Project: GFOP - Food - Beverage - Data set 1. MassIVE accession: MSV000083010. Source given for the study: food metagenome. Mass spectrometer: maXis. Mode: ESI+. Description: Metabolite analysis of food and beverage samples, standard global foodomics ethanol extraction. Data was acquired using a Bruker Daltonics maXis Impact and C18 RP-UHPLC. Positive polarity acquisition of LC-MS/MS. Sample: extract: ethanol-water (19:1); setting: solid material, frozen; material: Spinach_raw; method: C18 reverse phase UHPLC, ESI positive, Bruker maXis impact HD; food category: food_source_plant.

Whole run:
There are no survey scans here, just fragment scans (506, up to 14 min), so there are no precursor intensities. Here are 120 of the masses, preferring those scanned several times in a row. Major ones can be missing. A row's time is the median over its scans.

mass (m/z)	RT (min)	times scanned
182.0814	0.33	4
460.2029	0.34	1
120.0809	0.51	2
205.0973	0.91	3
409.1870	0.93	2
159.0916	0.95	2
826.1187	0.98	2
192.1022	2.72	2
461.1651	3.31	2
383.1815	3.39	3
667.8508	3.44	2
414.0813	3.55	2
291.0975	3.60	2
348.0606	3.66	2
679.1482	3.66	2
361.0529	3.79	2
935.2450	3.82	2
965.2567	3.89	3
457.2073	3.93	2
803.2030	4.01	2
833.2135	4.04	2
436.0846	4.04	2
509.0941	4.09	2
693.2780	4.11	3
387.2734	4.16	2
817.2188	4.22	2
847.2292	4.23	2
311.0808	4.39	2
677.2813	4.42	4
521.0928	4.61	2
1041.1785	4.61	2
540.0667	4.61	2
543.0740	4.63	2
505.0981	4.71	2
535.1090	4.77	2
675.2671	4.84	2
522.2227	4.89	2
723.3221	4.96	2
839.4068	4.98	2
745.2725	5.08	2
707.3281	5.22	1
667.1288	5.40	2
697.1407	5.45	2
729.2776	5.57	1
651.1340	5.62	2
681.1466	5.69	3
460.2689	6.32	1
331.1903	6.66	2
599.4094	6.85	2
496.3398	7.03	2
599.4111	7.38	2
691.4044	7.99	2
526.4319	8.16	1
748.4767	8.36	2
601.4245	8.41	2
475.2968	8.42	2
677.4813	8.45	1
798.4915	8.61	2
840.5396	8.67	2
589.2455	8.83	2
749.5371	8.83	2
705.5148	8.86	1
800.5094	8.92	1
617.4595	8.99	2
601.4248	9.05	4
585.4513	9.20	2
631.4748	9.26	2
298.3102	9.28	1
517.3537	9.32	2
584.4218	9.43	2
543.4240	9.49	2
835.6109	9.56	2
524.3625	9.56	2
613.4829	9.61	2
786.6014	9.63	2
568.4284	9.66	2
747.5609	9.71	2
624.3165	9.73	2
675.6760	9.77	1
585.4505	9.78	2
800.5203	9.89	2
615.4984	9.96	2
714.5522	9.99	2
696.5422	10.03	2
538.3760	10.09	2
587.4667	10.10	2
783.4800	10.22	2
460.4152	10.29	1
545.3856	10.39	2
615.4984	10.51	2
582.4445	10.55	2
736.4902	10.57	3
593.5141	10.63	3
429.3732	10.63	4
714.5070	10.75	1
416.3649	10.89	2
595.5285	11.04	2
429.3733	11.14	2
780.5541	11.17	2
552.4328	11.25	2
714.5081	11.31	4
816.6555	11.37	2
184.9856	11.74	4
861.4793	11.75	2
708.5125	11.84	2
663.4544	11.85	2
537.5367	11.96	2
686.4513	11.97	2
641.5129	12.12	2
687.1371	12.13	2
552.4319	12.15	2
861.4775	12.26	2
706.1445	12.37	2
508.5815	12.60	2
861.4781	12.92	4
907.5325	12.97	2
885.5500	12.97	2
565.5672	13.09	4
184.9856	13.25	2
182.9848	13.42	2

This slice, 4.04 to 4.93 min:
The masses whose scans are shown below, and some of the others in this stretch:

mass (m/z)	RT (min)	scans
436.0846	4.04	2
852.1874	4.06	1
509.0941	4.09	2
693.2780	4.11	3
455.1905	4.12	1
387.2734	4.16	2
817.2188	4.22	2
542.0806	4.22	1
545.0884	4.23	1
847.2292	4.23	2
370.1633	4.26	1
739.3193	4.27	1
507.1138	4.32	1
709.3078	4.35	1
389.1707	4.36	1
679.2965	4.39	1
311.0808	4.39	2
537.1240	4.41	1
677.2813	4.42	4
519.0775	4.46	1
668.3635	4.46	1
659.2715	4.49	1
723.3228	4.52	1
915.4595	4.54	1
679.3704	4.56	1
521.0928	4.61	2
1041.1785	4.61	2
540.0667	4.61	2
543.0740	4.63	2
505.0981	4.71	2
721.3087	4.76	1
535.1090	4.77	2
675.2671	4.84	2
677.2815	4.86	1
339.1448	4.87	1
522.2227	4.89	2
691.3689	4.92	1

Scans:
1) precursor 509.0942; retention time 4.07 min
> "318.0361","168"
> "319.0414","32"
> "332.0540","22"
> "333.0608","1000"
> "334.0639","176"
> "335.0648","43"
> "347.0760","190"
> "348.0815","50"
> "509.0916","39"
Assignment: Ion formula probably C22H21O14+.
Peak assignments:
318.0361: C15H10O8+•
333.0608: C16H13O8+ (C6H8O6 lost)
347.0760: C17H15O8+ (C5H6O6 lost)
509.0916: precursor

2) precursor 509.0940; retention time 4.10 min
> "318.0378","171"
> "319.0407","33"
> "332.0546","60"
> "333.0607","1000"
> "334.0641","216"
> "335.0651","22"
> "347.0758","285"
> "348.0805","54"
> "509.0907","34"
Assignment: Ion formula probably C22H21O14+.
Peak assignments:
318.0378: C15H10O8+•
333.0607: C16H13O8+ (C6H8O6 lost)
347.0758: C17H15O8+ (C5H6O6 lost)
509.0907: precursor

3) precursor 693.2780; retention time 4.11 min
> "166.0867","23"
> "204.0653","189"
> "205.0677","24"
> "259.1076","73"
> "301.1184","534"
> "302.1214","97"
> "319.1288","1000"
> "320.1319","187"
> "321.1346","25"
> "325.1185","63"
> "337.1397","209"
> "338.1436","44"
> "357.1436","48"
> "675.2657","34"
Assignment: C35H41N4O11+; most likely C35H40N4O11 as [M+H]+. No structure assigned. Class: Tetrapyrroles and derivatives.
Peak assignments:
204.0653: C11H10NO3+
259.1076: C14H15N2O3+
301.1184: C16H17N2O4+
319.1288: C16H19N2O5+
325.1185: C18H17N2O4+
337.1397: C16H21N2O6+
357.1436: C19H21N2O5+
Possible structures for C35H40N4O11 [M+H]+ (probability):
11% COC(=O)C1C(=O)c2c([nH]c(Cc3[nH]c(C=O)c(C)c3CCO)c2C)C1c1[nH]c(C=C2NC(=O)C(C(O)CO)=C2CO)c(C)c1CCC(=O)O (in silico)
89% something else

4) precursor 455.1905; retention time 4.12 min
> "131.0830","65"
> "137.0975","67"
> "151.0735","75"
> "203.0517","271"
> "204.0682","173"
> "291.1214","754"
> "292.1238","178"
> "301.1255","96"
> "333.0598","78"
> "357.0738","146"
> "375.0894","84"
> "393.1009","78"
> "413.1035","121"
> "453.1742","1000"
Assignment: Ion formula probably C22H31O10+. A better scan would help confirm this.

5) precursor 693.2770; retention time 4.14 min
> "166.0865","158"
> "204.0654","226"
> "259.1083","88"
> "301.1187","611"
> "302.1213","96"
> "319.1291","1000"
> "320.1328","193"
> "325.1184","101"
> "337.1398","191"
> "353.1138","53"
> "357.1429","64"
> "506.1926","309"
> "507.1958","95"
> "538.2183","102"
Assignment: C35H41N4O11+; most likely C35H40N4O11 as [M+H]+. No structure assigned.
Peak assignments:
166.0865: C9H12NO2+
204.0654: C11H10NO3+
259.1083: C14H15N2O3+
301.1187: C16H17N2O4+
319.1291: C16H19N2O5+
325.1184: C18H17N2O4+
337.1398: C16H21N2O6+
353.1138: C19H17N2O5+
506.1926: C27H28N3O7+ (C8H13NO4 lost)
538.2183: C28H32N3O8+ (C7H9NO3 lost)
Possible structures for C35H40N4O11 [M+H]+ (probability):
11% COC(=O)C1C(=O)c2c([nH]c(Cc3[nH]c(C=O)c(C)c3CCO)c2C)C1c1[nH]c(C=C2NC(=O)C(C(O)CO)=C2CO)c(C)c1CCC(=O)O (in silico)
89% something else

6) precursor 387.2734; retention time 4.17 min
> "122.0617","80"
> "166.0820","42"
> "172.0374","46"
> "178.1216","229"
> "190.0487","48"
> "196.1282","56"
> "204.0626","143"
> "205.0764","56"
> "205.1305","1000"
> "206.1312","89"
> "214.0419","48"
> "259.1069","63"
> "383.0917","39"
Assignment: Ion formula probably C20H36N4NaO2+.
Peak assignments:
172.0374: C8H7NNaO2+
178.1216: C9H14N4+•
204.0626: C7H9N4NaO2+•
205.1305: C10H18N2NaO+ (C10H18N2O lost)

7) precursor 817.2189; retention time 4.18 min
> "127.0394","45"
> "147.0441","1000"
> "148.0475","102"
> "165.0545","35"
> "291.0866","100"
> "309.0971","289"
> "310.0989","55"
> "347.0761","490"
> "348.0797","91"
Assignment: Ion formula C38H41O20+; adduct and structure open. Class: Flavonoids.
Peak assignments:
127.0394: C6H7O3+
147.0441: C9H7O2+
291.0866: C15H15O6+
309.0971: C15H17O7+
347.0761: C17H15O8+

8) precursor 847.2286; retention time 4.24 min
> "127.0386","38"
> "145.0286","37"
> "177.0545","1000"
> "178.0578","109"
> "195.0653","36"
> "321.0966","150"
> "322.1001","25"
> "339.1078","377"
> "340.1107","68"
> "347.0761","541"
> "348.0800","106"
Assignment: Ion formula C39H43O21+; adduct and structure open. Class: Flavonoids.
Peak assignments:
177.0545: C10H9O3+
321.0966: C16H17O7+
339.1078: C16H19O8+
347.0761: C17H15O8+

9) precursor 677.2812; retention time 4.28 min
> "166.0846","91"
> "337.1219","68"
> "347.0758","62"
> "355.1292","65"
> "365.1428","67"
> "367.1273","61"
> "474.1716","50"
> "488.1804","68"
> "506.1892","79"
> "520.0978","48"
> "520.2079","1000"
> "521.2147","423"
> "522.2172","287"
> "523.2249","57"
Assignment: C35H41N4O10+; most likely C35H40N4O10 as [M+H]+. No structure assigned. Class: Tetrapyrroles and derivatives. A better scan would help confirm this.
Peak assignments:
337.1219: C24H17O2+
347.0758: C17H15O8+
355.1292: C19H19N2O5+
488.1804: C27H26N3O6+ (C8H15NO4 lost)
520.0978: C25H18N3O10+ (C10H23N lost)
520.2079: C28H30N3O7+ (C7H11NO3 lost)
521.2147: C25H33N2O10+ (C10H8N2 lost)
522.2172: C32H30N2O5+•
523.2249: C32H31N2O5+ (C3H10N2O5 lost)

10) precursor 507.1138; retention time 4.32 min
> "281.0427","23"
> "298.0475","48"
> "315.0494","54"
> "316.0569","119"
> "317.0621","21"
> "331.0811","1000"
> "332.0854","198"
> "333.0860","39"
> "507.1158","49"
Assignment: C23H23O13+; most likely C23H22O13 as [M+H]+. No structure assigned. Class: Flavonoids.
Peak assignments:
315.0494: C16H11O7+ (C7H12O6 lost)
316.0569: C16H12O7+•
331.0811: C17H15O7+ (C6H8O6 lost)
507.1158: precursor
Possible structures for C23H22O13 [M+H]+ (probability):
13% 7-GlcA tricin, COc1cc(-c2cc(=O)c3c(O)cc(OC4OC(C(=O)O)C(O)C(O)C4O)cc3o2)cc(OC)c1O
87% something else

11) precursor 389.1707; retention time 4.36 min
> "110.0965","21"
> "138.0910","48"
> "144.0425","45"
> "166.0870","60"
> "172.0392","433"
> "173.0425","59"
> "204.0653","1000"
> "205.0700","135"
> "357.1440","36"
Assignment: C20H25N2O6+; most likely C20H24N2O6 as [M+H]+. No structure assigned.
Peak assignments:
138.0910: C8H12NO+
166.0870: C9H12NO2+
172.0392: C10H6NO2+
204.0653: C11H10NO3+ (C9H15NO3 lost)

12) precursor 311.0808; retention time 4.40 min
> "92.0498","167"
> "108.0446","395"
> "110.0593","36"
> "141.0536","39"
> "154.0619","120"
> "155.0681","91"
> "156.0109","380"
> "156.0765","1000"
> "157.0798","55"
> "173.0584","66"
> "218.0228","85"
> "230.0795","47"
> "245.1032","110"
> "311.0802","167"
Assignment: Likely Sulfadimethoxine, COc1cc(NS(=O)(=O)c2ccc(N)cc2)nc(OC)n1 (C12H14N4O4S, [M+H]+). Class: Benzene and substituted derivatives.
Peak assignments:
92.0498: C6H6N+ (piece *c1ccc(N)cc1)
108.0446: C6H6NO+
154.0619: C6H8N3O2+ (piece *Nc1cc(OC)nc(OC)n1)
156.0109: C6H6NO2S+ (piece *S(=O)(=O)c1ccc(N)cc1)
156.0765: C6H10N3O2+ (piece *Nc1cc(OC)nc(OC)n1)
218.0228: C6H8N3O4S+ (piece *S(=O)(=O)Nc1cc(OC)nc(OC)n1)
245.1032: C12H13N4O2+ (H2O2S lost)
311.0802: precursor
Possible structures for C12H14N4O4S [M+H]+ (probability):
79% Sulfadimethoxine, COc1cc(NS(=O)(=O)c2ccc(N)cc2)nc(OC)n1
9% sulphamoprine, COc1cc(OC)nc(NS(=O)(=O)c2ccc(N)cc2)n1
5% Sulfadoxine, COc1ncnc(NS(=O)(=O)c2ccc(N)cc2)c1OC
7% something else

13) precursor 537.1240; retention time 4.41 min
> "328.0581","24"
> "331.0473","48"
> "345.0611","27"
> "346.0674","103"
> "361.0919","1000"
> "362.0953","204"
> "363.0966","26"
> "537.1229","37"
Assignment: C24H25O14+; most likely C24H24O14 as [M+H]+. No structure assigned. Class: Flavonoids.
Peak assignments:
346.0674: C17H14O8+•
361.0919: C18H17O8+ (C6H8O6 lost)
537.1229: precursor

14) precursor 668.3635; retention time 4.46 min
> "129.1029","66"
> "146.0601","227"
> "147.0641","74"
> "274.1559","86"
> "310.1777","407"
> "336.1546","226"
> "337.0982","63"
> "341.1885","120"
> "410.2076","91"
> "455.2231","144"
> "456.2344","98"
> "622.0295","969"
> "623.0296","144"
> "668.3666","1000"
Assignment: Ion formula probably C35H50N5O8+. A better scan would help confirm this.

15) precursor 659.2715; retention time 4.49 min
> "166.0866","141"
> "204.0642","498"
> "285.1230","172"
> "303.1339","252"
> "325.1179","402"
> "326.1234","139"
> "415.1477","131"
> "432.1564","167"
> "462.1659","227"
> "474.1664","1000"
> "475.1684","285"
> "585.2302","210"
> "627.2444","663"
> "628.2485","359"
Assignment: This mass peaks at the same time as that of scan 9, and together they fit one molecule, C35H40N4O10, as [M+H]+ there and [M+H-H2O]+ here. The ion is then C35H39N4O9+.
Peak assignments:
166.0866: C9H12NO2+
204.0642: C9H8N4O2+•
285.1230: C16H17N2O3+
303.1339: C16H19N2O4+
325.1179: C18H17N2O4+
415.1477: C16H23N4O9+
432.1564: C24H22N3O5+
462.1659: C25H24N3O6+ (C10H15NO3 lost)
474.1664: C26H24N3O6+ (C9H15NO3 lost)
627.2444: C34H35N4O8+ (CH4O lost)

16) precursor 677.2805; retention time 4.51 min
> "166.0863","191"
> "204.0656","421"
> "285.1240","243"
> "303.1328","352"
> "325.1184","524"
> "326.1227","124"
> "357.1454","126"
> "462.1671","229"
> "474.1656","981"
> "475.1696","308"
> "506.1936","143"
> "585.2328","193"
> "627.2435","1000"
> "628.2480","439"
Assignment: C35H41N4O10+; most likely C35H40N4O10 as [M+H]+. No structure assigned. Class: Tetrapyrroles and derivatives.
Peak assignments:
166.0863: C9H12NO2+
204.0656: C11H10NO3+
285.1240: C16H17N2O3+
325.1184: C18H17N2O4+
357.1454: C19H21N2O5+
462.1671: C25H24N3O6+
474.1656: C26H24N3O6+
585.2328: C32H33N4O7+ (C3H8O3 lost)
627.2435: C34H35N4O8+
Possible structures for C35H40N4O10 [M+H]+ (probability):
11% Ep-PxB-3, COC(=O)C1C(=O)c2c([nH]c(Cc3[nH]c(C=O)c(C)c3CCO)c2C)C1c1[nH]c(C=C2NC(=O)C(C(O)CO)=C2C)c(C)c1CCC(=O)O (in silico)
89% something else

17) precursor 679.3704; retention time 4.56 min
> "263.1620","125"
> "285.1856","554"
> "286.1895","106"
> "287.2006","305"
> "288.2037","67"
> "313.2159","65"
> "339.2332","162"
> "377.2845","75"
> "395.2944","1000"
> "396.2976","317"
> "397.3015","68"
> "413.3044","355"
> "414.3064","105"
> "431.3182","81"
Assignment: Ion formula probably C36H55O12+.
Peak assignments:
285.1856: C19H25O2+
287.2006: C19H27O2+
313.2159: C21H29O2+
339.2332: C23H31O2+
377.2845: C27H37O+
395.2944: C27H39O2+
413.3044: C27H41O3+

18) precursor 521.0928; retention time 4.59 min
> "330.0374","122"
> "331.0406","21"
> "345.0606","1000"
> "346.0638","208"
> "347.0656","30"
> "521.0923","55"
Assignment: [M+H]+ of C23H20O14; a weak lead is COc1c(-c2ccc(OC3OC(C(=O)O)C(O)C(O)C3O)c(O)c2)oc2cc3c(c(O)c2c1=O)OCO3 or something close to it. Class: Flavonoids.
Peak assignments:
330.0374: C16H10O8+•
345.0606: C17H13O8+ (C6H8O6 lost)
521.0923: precursor
Possible structures for C23H20O14 [M+H]+ (probability):
24% COc1c(-c2ccc(OC3OC(C(=O)O)C(O)C(O)C3O)c(O)c2)oc2cc3c(c(O)c2c1=O)OCO3
76% something else

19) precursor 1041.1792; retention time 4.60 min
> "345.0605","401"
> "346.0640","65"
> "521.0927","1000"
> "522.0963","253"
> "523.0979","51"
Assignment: Elutes with scan 18, and the two masses fit one molecule, C23H20O14, as [M+H]+ there and [2M+H]+ here. That would make the ion C46H41O28+.

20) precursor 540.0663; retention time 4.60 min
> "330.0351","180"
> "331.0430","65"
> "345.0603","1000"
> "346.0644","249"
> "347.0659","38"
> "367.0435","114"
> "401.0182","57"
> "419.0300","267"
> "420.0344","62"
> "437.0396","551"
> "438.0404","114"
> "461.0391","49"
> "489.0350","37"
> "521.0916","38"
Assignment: No annotation.

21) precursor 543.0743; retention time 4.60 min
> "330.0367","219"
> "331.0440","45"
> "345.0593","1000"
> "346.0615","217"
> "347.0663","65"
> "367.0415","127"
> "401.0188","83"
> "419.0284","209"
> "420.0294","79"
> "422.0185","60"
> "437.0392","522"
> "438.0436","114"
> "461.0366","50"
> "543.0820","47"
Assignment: Appears at about the same time as scan 18, and together they fit one molecule, C23H20O14, as [M+H]+ there and [M+Na]+ here. [M+Na]+ of C23H20O14; a weak lead is COc1c(-c2ccc(OC3OC(C(=O)O)C(O)C(O)C3O)c(O)c2)oc2cc3c(c(O)c2c1=O)OCO3 or something close to it.
Peak assignments:
330.0367: C16H10O8+•
331.0440: C16H11O8+
345.0593: C15H14NaO8+ (C8H6O6 lost)
367.0415: C17H12NaO8+ (C6H8O6 lost)
461.0366: C20H13O13+ (C3H7NaO lost)
Possible structures for C23H20O14 [M+Na]+ (probability):
27% COc1c(-c2ccc(OC3OC(C(=O)O)C(O)C(O)C3O)c(O)c2)oc2cc3c(c(O)c2c1=O)OCO3
73% something else

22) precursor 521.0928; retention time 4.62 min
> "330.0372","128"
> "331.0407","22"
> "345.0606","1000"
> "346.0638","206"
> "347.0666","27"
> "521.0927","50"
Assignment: [M+H]+ of C23H20O14; a weak lead is COc1c(-c2ccc(OC3OC(C(=O)O)C(O)C(O)C3O)c(O)c2)oc2cc3c(c(O)c2c1=O)OCO3 or something close to it. Class: Flavonoids.
Peak assignments:
330.0372: C16H10O8+•
345.0606: C17H13O8+ (C6H8O6 lost)
521.0927: precursor
Possible structures for C23H20O14 [M+H]+ (probability):
24% COc1c(-c2ccc(OC3OC(C(=O)O)C(O)C(O)C3O)c(O)c2)oc2cc3c(c(O)c2c1=O)OCO3
76% something else

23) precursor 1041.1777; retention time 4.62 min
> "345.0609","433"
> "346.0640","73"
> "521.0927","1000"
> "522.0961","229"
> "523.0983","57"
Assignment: Comes out with scan 18, and together they fit one molecule, C23H20O14, as [M+H]+ there and [2M+H]+ here. The ion is then C46H41O28+.

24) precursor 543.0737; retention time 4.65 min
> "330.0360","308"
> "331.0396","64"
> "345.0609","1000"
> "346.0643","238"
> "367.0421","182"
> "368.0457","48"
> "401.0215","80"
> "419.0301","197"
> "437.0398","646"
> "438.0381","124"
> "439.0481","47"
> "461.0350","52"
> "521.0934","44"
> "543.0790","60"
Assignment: Elutes with scan 18, and together they fit one molecule, C23H20O14, as [M+H]+ there and [M+Na]+ here. [M+Na]+ of C23H20O14; a weak lead is COc1c(-c2ccc(OC3OC(C(=O)O)C(O)C(O)C3O)c(O)c2)oc2cc3c(c(O)c2c1=O)OCO3 or something close to it.
Peak assignments:
330.0360: C16H10O8+•
345.0609: C17H13O8+ (C6H7NaO6 lost)
367.0421: C17H12NaO8+ (C6H8O6 lost)
439.0481: C16H16NaO13+ (C7H4O lost)
461.0350: C20H13O13+ (C3H7NaO lost)
543.0790: precursor
Possible structures for C23H20O14 [M+Na]+ (probability):
27% COc1c(-c2ccc(OC3OC(C(=O)O)C(O)C(O)C3O)c(O)c2)oc2cc3c(c(O)c2c1=O)OCO3
73% something else

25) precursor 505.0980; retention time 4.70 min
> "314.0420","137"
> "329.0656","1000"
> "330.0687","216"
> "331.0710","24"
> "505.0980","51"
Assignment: C23H21O13+; most likely C23H20O13 as [M+H]+. No structure assigned.
Peak assignments:
314.0420: C16H10O7+•
329.0656: C17H13O7+ (C6H8O6 lost)
505.0980: precursor

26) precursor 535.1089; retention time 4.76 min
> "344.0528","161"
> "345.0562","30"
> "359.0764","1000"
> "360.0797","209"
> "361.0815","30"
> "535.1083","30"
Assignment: C24H23O14+; most likely C24H22O14 as [M+H]+. No structure assigned. Class: Flavonoids.
Peak assignments:
344.0528: C17H12O8+•
359.0764: C18H15O8+ (C6H8O6 lost)
535.1083: precursor
Possible structures for C24H22O14 [M+H]+ (probability):
13% COc1cc(-c2oc3cc4c(c(O)c3c(=O)c2OC)OCO4)ccc1OC1OC(C(=O)O)C(O)C(O)C1O
87% something else

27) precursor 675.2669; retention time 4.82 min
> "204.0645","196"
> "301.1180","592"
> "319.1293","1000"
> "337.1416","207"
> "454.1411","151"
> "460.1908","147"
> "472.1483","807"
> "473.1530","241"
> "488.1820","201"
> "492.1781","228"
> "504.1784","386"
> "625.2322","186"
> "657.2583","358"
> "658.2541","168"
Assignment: Ion formula probably C35H39N4O10+.
Peak assignments:
204.0645: C9H8N4O2+•
301.1180: C16H17N2O4+
319.1293: C16H19N2O5+
337.1416: C19H19N3O3+•
460.1908: C31H26NO3+
472.1483: C23H24N2O9+•
488.1820: C27H26N3O6+ (C8H13NO4 lost)
657.2583: C35H37N4O9+ (H2O lost)

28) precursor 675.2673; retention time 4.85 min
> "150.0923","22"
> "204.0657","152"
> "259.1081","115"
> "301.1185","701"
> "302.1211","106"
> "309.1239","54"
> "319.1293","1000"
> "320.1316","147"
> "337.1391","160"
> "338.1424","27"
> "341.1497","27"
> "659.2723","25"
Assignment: Candidate ion formulas, none certain: C35H39N4O10+ 0.08.

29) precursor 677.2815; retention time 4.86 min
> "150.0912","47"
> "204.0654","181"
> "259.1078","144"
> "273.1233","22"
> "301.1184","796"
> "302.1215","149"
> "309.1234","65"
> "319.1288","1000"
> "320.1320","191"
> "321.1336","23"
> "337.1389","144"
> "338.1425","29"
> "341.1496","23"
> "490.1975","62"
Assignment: Ion formula probably C35H41N4O10+. Another ion of the same compound would help confirm this.
Peak assignments:
150.0912: C9H12NO+
204.0654: C11H10NO3+
259.1078: C14H15N2O3+
301.1184: C16H17N2O4+
309.1234: C18H17N2O3+
319.1288: C16H19N2O5+
337.1389: C16H21N2O6+
490.1975: C27H28N3O6+ (C8H13NO4 lost)

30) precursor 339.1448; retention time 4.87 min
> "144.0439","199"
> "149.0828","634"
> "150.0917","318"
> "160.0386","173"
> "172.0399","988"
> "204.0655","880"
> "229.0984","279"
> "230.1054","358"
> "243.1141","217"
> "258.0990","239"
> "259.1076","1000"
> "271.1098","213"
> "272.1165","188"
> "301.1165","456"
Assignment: Low-mass fragments fit 150.0917 C9H12NO+.

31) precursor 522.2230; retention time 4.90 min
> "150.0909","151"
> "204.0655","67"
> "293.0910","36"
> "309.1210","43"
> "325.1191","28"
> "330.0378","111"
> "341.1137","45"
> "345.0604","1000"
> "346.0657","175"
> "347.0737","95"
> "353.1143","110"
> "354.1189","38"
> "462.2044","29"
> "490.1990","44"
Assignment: Candidate ion formulas, none certain: C24H38NNaO8P+ 0.24.

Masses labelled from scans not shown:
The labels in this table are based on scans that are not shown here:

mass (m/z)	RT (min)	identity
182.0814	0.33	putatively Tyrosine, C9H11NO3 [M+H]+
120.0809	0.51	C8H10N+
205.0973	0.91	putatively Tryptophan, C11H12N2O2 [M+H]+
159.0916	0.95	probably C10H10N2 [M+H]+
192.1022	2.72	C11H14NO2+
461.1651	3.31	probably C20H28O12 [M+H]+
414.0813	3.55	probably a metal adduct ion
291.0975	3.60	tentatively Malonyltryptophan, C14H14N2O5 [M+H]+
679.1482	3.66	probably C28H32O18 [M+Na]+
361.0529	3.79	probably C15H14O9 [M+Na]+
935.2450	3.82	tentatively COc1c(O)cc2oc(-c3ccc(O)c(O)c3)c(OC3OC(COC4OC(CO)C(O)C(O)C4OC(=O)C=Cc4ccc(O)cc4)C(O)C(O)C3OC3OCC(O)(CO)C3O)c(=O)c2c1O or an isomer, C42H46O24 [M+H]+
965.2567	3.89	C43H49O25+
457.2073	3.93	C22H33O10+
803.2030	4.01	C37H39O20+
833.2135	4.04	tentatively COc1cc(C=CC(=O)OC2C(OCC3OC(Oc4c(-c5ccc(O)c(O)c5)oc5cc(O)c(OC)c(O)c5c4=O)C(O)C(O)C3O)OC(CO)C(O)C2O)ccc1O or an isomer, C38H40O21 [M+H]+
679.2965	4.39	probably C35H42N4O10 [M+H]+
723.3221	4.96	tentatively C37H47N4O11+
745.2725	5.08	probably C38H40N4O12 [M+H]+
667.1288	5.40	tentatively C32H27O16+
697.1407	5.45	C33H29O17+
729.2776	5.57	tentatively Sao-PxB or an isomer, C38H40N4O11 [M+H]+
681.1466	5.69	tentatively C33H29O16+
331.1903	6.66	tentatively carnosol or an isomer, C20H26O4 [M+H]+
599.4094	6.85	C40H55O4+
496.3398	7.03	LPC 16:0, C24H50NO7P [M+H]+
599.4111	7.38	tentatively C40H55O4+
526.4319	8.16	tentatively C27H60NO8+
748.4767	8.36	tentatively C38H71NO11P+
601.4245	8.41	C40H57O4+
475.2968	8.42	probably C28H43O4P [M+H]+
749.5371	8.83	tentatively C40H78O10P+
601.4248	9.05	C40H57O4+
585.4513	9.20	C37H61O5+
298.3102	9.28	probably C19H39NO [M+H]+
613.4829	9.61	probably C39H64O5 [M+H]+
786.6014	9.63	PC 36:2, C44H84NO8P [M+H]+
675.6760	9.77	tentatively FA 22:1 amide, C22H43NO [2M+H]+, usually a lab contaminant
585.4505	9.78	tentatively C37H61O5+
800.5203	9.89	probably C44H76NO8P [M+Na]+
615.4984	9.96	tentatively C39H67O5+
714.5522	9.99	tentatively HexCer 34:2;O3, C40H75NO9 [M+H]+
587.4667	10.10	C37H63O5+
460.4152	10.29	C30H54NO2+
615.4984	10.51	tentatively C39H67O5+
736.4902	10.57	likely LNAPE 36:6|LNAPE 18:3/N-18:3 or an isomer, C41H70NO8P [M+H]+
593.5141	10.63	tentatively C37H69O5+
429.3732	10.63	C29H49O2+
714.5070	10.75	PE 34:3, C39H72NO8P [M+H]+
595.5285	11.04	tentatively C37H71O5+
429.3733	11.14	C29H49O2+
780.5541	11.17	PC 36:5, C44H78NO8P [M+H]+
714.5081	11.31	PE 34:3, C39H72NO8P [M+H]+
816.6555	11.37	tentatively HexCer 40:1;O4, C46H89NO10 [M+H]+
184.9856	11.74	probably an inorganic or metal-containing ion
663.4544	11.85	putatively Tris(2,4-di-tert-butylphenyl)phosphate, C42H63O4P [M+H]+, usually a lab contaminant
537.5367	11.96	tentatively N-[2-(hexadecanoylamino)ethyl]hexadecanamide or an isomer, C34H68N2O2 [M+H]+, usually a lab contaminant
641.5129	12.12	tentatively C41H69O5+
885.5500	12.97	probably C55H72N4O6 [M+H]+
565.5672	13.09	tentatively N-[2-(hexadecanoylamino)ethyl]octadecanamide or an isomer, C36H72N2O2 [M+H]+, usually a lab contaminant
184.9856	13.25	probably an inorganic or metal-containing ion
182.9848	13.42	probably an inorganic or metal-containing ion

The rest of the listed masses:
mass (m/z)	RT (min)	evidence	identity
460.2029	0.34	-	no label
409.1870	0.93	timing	probably [2M+H]+ of the molecule that gives 205.0973 (putatively Tryptophan)
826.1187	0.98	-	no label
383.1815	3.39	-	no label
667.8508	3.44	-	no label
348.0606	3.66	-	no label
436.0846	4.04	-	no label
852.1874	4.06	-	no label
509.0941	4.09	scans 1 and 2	tentatively C22H21O14+
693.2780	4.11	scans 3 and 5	probably C35H40N4O11 [M+H]+
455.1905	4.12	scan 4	tentatively C22H31O10+
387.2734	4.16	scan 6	tentatively C20H36N4NaO2+
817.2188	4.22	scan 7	C38H41O20+
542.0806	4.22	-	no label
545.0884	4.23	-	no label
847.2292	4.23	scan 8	C39H43O21+
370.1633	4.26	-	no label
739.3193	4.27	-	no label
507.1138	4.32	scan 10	probably C23H22O13 [M+H]+
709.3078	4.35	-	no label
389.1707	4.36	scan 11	probably C20H24N2O6 [M+H]+
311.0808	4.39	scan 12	likely Sulfadimethoxine, C12H14N4O4S [M+H]+, often an added standard
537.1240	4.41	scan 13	probably C24H24O14 [M+H]+
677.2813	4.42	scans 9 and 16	probably C35H40N4O10 [M+H]+
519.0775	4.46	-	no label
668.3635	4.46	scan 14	tentatively C35H50N5O8+
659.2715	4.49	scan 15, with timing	probably [M+H-H2O]+ of the molecule that gives 677.2813 (C35H40N4O10)
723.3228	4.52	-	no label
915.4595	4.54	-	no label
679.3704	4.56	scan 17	tentatively C36H55O12+
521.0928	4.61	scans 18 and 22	tentatively COc1c(-c2ccc(OC3OC(C(=O)O)C(O)C(O)C3O)c(O)c2)oc2cc3c(c(O)c2c1=O)OCO3 or an isomer, C23H20O14 [M+H]+
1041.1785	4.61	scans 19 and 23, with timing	probably [2M+H]+ of the molecule that gives 521.0928 (C23H20O14)
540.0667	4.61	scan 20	no label
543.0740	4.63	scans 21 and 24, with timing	probably [M+Na]+ of the molecule that gives 521.0928 (C23H20O14)
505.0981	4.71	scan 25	probably C23H20O13 [M+H]+
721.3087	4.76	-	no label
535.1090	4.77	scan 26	probably C24H22O14 [M+H]+
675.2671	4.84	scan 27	tentatively C35H39N4O10+
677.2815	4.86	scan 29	tentatively C35H41N4O10+
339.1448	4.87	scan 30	no label
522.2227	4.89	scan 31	no label
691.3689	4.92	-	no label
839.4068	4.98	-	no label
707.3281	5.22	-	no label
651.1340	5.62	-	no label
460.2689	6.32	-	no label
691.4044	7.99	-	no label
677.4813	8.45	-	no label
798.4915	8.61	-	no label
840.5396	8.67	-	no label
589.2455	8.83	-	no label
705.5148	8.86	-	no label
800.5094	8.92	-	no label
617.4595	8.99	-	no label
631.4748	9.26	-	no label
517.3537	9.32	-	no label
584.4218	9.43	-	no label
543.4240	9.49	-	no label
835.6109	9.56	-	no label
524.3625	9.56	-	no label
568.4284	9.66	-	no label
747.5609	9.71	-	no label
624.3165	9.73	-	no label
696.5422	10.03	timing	probably [M+H-H2O]+ of the molecule that gives 714.5522 (tentatively HexCer 34:2;O3)
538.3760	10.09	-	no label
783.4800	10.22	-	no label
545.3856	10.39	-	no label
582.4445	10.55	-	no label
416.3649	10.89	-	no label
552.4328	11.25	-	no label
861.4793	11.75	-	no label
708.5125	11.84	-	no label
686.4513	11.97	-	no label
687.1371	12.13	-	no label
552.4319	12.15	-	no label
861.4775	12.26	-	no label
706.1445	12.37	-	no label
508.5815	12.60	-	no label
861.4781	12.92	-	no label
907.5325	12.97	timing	probably [M+Na]+ of the molecule that gives 885.5500 (C55H72N4O6)

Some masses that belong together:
- At 0.91 min, 2 masses probably come from one molecule, putatively Tryptophan (C11H12N2O2): 205.0973 [M+H]+ and 409.1870 [2M+H]+.
- At 4.42 min, 2 masses probably come from one molecule, C35H40N4O10: 677.2813 [M+H]+ and 659.2715 [M+H-H2O]+.
- At 4.61 min, 3 masses probably come from one molecule, tentatively COc1c(-c2ccc(OC3OC(C(=O)O)C(O)C(O)C3O)c(O)c2)oc2cc3c(c(O)c2c1=O)OCO3 or an isomer (C23H20O14): 521.0928 [M+H]+, 543.0740 [M+Na]+ and 1041.1785 [2M+H]+.
- At 9.99 min, 2 masses probably come from one molecule, tentatively HexCer 34:2;O3 (C40H75NO9): 714.5522 [M+H]+ and 696.5422 [M+H-H2O]+.
- At 12.97 min, 2 masses probably come from one molecule, C55H72N4O6: 885.5500 [M+H]+ and 907.5325 [M+Na]+.